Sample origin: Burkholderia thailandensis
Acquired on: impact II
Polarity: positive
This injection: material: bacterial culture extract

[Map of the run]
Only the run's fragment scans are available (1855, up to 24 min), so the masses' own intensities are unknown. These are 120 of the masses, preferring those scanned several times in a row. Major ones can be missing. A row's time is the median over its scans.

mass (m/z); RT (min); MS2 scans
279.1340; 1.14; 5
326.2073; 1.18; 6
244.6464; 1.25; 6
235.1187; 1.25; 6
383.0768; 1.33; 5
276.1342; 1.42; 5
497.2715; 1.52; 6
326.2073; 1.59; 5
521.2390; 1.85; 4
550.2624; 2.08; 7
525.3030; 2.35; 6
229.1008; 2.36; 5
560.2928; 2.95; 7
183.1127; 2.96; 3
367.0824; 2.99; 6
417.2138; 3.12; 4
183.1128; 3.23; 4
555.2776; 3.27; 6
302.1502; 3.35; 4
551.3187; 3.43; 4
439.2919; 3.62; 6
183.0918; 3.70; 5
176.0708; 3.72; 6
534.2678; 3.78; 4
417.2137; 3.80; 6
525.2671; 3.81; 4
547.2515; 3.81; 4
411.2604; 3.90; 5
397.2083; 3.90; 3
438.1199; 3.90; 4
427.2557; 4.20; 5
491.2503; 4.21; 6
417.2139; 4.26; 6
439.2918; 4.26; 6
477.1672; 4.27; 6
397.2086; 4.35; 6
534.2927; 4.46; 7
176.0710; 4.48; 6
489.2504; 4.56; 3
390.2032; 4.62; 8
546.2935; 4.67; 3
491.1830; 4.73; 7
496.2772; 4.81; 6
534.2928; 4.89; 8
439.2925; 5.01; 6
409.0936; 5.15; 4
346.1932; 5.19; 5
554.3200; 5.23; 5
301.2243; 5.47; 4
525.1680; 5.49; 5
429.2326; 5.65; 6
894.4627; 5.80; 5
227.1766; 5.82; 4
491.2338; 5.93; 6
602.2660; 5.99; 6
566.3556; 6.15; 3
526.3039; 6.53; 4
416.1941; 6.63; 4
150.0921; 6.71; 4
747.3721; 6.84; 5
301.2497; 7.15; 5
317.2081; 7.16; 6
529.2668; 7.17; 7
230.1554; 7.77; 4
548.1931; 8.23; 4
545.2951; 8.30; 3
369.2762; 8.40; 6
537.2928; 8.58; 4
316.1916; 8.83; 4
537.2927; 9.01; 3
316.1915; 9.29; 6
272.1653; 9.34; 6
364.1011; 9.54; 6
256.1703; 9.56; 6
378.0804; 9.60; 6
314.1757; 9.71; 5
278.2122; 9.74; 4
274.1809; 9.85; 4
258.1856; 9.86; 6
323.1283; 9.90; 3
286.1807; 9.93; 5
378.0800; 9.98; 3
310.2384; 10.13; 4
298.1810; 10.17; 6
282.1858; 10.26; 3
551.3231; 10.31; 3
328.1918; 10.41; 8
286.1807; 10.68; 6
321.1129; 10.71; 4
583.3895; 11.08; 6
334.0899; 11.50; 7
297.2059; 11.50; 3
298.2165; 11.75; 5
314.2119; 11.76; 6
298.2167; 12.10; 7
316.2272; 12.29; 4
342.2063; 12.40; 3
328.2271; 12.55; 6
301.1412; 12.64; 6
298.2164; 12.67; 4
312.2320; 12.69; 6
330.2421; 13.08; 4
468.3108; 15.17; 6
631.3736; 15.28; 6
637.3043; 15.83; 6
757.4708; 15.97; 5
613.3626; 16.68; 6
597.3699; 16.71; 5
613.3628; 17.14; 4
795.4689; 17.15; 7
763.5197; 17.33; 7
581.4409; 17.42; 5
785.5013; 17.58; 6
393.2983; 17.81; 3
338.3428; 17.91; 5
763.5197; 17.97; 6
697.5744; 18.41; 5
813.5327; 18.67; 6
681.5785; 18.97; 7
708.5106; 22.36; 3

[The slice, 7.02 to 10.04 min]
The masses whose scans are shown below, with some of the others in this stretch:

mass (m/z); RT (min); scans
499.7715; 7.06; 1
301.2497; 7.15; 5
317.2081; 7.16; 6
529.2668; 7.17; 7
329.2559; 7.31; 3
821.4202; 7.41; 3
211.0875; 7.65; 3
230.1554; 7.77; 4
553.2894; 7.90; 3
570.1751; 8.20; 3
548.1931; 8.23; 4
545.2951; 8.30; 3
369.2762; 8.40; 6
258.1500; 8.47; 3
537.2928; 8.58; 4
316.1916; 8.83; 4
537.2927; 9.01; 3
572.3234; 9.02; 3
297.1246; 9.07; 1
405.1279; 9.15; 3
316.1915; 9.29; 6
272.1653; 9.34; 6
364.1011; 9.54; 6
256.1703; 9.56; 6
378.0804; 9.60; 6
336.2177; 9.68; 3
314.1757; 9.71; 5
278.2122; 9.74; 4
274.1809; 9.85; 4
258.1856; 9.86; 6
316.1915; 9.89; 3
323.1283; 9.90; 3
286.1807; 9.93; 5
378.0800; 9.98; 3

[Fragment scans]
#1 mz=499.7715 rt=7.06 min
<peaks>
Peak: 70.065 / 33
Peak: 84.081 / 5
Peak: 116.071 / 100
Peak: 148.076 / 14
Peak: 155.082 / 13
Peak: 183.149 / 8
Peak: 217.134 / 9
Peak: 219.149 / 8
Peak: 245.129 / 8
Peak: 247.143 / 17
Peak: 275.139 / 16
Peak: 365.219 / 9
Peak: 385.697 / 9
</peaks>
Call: Fragments with one fitting formula: 116.071 C5H10NO2+, 70.065 C4H8N+. Commonly read as 70.065 (proline immonium), though other structures fit.

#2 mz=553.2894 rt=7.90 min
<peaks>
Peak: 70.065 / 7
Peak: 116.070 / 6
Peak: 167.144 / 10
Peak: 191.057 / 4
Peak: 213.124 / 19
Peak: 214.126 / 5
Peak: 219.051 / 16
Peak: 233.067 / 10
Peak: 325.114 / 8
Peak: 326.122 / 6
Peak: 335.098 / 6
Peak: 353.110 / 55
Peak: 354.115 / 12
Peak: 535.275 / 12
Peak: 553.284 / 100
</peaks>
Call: Fragments with one fitting formula: 167.144 C11H19O+, 116.070 C5H10NO2+, 70.065 C4H8N+.

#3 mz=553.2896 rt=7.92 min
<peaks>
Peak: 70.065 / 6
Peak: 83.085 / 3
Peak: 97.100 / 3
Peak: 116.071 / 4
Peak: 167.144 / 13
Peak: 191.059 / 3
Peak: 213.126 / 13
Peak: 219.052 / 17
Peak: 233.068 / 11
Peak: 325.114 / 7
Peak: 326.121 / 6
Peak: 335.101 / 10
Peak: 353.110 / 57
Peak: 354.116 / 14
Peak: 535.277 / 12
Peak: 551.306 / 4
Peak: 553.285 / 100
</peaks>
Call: Tentative formulas, best first: C29H42N2NaO7+ 0.81. If right, neutral C29H42N2O7, [M+Na]+. Assuming C29H42N2NaO7+: fragments: 535.277 C29H40N2NaO6+, 353.110 C17H18N2NaO5+, 335.101 C17H16N2NaO4+, 326.121 C13H21NNaO7+, 325.114 C16H18N2NaO4+, 233.068 C13H10N2NaO+, 191.059 C11H8N2Na+, 167.144 C11H19O+, 116.071 C5H10NO2+, 97.100 C7H13+, 83.085 C6H11+, 70.065 C4H8N+. Losses from the precursor: H2O to 535.277.

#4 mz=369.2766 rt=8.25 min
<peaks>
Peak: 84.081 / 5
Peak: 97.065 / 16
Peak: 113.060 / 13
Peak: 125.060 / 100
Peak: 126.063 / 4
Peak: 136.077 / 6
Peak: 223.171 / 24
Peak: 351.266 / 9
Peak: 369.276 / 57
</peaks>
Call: Likely formula C20H36N2O4 ([M+H]+, ion C20H37N2O4+).
Peaks: 84.081: C5H10N+; 97.065: C6H9O+; 113.060: C6H9O2+; 125.060: C7H9O2+; 136.077: C8H10NO+; 223.171: C14H23O2+; 351.266: C20H35N2O3+ loss of H2O; 369.276: C20H37N2O4+ (precursor)

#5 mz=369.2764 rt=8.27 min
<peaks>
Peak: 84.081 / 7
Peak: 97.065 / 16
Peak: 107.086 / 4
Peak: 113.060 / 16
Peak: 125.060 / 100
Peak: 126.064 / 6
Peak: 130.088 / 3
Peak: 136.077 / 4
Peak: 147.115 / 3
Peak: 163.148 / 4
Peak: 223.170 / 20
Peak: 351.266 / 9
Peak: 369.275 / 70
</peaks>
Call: Likely formula C20H36N2O4 ([M+H]+, ion C20H37N2O4+).
Peaks: 84.081: C5H10N+; 97.065: C6H9O+; 113.060: C6H9O2+; 125.060: C7H9O2+; 223.170: C14H23O2+; 351.266: C20H35N2O3+ loss of H2O; 369.275: C20H37N2O4+ (precursor)

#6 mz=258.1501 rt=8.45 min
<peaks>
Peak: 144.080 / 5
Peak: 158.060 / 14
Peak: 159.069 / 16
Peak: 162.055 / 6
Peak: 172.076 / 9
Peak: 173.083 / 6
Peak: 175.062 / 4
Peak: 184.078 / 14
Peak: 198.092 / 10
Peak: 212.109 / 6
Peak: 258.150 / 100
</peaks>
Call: Likely formula C16H19NO2 ([M+H]+, ion C16H20NO2+). Class: Quinolines and derivatives.
Possible structures for C16H19NO2 [M+H]+ (probability): CCCCCC=Cc1cc(O)c2ccccc2[n+]1[O-] (in silico) 0.09; 3-[(E)-hept-2-enyl]-1-hydroxyquinolin-4-one, CCCCC=CCc1cn(O)c2ccccc2c1=O 0.05; not listed 0.86
Peaks: 144.080: C10H10N+; 158.060: C10H8NO+; 159.069: C10H9NO+•; 162.055: C9H8NO2+ loss of C7H12; 172.076: C11H10NO+ loss of C5H10O; 173.083: C11H11NO+•; 175.062: C10H9NO2+•; 198.092: C13H12NO+ loss of C3H8O; 212.109: C14H14NO+ loss of C2H6O; 258.150: C16H20NO2+ (precursor)

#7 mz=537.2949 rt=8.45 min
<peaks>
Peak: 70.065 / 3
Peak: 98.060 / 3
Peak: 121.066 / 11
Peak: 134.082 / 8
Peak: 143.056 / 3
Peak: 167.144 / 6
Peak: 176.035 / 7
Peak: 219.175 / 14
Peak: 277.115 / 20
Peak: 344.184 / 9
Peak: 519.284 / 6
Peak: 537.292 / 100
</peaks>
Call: Tentative formulas, best first: C29H42N2NaO6+ 0.09. Losses from the precursor: H2O to 519.284. Fragments with one fitting formula: 167.144 C11H19O+, 134.082 C5H12NO3+, 121.066 C8H9O+, 70.065 C4H8N+.

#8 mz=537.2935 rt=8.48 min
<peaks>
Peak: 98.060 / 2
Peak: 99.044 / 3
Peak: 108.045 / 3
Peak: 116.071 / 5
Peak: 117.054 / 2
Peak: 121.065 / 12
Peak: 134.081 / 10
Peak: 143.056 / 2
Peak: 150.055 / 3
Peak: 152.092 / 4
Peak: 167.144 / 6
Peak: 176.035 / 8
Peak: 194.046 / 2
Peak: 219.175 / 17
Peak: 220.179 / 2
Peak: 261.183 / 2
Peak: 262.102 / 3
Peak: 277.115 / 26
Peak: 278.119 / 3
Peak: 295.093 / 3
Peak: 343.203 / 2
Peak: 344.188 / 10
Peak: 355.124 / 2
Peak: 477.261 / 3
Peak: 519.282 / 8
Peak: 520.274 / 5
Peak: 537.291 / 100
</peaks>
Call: Tentative formulas, best first: C26H41N4O8+ 0.25. Losses from the precursor: H2O to 519.282. Fragments with one fitting formula: 134.081 C5H12NO3+, 117.054 C5H9O3+, 116.071 C5H10NO2+.

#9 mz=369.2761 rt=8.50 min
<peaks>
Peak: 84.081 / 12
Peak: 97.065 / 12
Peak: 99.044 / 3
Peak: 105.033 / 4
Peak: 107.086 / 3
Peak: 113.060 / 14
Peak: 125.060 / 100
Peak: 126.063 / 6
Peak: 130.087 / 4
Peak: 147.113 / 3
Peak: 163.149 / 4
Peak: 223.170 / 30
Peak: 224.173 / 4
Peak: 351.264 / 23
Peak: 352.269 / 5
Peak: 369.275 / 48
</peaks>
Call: Likely formula C20H36N2O4 ([M+H]+, ion C20H37N2O4+).
Peaks: 84.081: C5H10N+; 97.065: C6H9O+; 113.060: C6H9O2+; 125.060: C7H9O2+; 223.170: C14H23O2+; 351.264: C20H35N2O3+ loss of H2O; 369.275: C20H37N2O4+ (precursor)

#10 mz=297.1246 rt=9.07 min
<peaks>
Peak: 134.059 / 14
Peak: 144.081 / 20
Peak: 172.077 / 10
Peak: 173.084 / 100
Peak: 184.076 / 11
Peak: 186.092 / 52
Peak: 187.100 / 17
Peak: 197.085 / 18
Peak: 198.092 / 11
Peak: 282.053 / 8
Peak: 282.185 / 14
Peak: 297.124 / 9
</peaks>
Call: Tentative formulas, best first: C17H17N2O3+ 0.62. If right, neutral C17H16N2O3, [M+H]+. Assuming C17H17N2O3+: assigned ions: 198.092 C13H12NO+, 186.092 C12H12NO+, 184.076 C12H10NO+, 172.077 C11H10NO+, 144.081 C10H10N+.

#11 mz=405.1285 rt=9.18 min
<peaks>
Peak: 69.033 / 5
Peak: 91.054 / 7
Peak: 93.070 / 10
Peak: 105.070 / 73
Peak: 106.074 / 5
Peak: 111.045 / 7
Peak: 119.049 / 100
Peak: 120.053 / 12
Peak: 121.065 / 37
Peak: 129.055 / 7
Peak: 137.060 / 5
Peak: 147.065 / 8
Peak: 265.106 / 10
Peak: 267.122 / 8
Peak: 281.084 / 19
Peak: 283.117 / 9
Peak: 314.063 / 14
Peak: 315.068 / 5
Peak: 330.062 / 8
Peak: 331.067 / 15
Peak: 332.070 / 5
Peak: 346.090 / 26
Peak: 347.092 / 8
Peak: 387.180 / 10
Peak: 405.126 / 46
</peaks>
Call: Losses from the precursor: C3H9NO2 to 314.063. Fragments with one fitting formula: 111.045 C6H7O2+, 105.070 C8H9+, 93.070 C7H9+, 91.054 C7H7+.

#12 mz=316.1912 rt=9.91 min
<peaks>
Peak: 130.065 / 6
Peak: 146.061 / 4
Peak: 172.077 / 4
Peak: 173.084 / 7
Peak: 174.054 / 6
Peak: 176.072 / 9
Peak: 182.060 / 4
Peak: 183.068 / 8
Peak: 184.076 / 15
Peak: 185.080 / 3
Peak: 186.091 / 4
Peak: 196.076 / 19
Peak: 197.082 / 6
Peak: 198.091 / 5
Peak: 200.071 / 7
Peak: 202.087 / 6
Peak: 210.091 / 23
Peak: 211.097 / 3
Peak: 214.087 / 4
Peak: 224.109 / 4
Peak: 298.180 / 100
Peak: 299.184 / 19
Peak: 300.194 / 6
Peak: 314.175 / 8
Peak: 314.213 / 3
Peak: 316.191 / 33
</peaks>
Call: Likely formula C19H25NO3 ([M+H]+, ion C19H26NO3+).
Peaks: 130.065: C9H8N+; 174.054: C10H8NO2+; 176.072: C10H10NO2+; 184.076: C12H10NO+; 198.091: C13H12NO+; 200.071: C12H10NO2+; 202.087: C12H12NO2+; 214.087: C13H12NO2+; 298.180: C19H24NO2+ loss of H2O; 316.191: C19H26NO3+ (precursor)

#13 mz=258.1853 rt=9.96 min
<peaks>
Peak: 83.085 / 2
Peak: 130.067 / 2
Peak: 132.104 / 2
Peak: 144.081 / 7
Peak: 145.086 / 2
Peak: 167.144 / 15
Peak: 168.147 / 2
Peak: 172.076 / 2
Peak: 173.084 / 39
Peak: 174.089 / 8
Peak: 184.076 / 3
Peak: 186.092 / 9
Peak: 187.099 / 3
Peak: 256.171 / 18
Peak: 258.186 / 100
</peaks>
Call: Likely HMHQ, CCCCCCCc1[nH]c2ccccc2c(=O)c1C (C17H23NO, [M+H]+). Class: Quinolines and derivatives.
Possible structures for C17H23NO [M+H]+ (probability): HMHQ, CCCCCCCc1[nH]c2ccccc2c(=O)c1C 0.80; not listed 0.20
Peaks: 83.085: C6H11+; 144.081: C10H10N+; 167.144: C11H19O+ loss of C6H5N; 172.076: C11H10NO+ (*Cc1[nH]c2ccccc2c(=O)c1C); 173.084: C11H11NO+•; 186.092: C12H12NO+ (*CCc1[nH]c2ccccc2c(=O)c1C); 258.186: C17H24NO+ (precursor)

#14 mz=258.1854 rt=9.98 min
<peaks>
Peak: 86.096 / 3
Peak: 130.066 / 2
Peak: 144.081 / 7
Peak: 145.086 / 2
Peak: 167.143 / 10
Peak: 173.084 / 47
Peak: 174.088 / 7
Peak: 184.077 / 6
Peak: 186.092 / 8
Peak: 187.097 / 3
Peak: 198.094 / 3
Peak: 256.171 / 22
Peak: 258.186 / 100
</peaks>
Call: Likely HMHQ, CCCCCCCc1[nH]c2ccccc2c(=O)c1C (C17H23NO, [M+H]+).
Possible structures for C17H23NO [M+H]+ (probability): HMHQ, CCCCCCCc1[nH]c2ccccc2c(=O)c1C 0.80; not listed 0.20
Peaks: 86.096: C5H12N+; 130.066: C9H8N+; 144.081: C10H10N+; 167.143: C11H19O+ loss of C6H5N; 173.084: C11H11NO+•; 186.092: C12H12NO+ (*CCc1[nH]c2ccccc2c(=O)c1C); 258.186: C17H24NO+ (precursor)

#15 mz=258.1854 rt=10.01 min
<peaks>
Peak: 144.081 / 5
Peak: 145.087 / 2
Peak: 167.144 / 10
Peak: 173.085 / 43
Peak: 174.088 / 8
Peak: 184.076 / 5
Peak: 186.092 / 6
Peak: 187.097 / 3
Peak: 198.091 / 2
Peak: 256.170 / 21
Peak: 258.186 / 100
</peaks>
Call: Likely HMHQ, CCCCCCCc1[nH]c2ccccc2c(=O)c1C (C17H23NO, [M+H]+). Class: Quinolines and derivatives.
Possible structures for C17H23NO [M+H]+ (probability): HMHQ, CCCCCCCc1[nH]c2ccccc2c(=O)c1C 0.80; not listed 0.20
Peaks: 144.081: C10H10N+; 167.144: C11H19O+ loss of C6H5N; 173.085: C11H11NO+•; 186.092: C12H12NO+ (*CCc1[nH]c2ccccc2c(=O)c1C); 258.186: C17H24NO+ (precursor)

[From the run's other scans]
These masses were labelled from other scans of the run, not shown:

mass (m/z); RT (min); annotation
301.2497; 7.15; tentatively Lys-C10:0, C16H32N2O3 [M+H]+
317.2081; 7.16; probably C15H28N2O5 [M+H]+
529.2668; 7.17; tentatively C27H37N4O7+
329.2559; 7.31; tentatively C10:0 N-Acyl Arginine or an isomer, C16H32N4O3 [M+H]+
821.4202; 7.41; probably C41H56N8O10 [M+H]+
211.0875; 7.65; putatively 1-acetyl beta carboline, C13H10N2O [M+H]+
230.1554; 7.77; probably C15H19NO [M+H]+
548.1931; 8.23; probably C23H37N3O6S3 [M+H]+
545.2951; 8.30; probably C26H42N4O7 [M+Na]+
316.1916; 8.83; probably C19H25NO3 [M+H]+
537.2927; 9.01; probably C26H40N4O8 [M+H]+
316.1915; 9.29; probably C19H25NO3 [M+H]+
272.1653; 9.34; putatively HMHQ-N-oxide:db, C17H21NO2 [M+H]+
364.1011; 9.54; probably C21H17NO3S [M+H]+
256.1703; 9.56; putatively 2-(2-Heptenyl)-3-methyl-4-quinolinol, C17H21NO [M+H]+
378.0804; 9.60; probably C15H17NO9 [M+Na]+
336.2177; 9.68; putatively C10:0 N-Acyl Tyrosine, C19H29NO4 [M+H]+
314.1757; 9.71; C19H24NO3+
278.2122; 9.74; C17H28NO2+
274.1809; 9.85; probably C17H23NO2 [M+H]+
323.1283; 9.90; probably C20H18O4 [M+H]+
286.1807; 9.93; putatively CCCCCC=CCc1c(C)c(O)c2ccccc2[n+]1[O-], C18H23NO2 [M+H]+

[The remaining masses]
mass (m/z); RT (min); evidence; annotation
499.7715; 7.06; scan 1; no label
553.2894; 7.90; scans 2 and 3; no label
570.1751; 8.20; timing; probably [M+Na]+ of the molecule that gives 548.1931 (C23H37N3O6S3)
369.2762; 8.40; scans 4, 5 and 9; probably C20H36N2O4 [M+H]+
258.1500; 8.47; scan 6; probably C16H19NO2 [M+H]+
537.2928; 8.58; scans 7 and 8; no label
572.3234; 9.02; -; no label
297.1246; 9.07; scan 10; no label
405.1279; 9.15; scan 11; no label
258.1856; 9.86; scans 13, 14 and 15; likely HMHQ, C17H23NO [M+H]+
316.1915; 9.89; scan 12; probably C19H25NO3 [M+H]+
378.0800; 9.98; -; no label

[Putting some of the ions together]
- At 8.23 min, 2 masses probably come from one molecule, C23H37N3O6S3: 548.1931 [M+H]+ and 570.1751 [M+Na]+.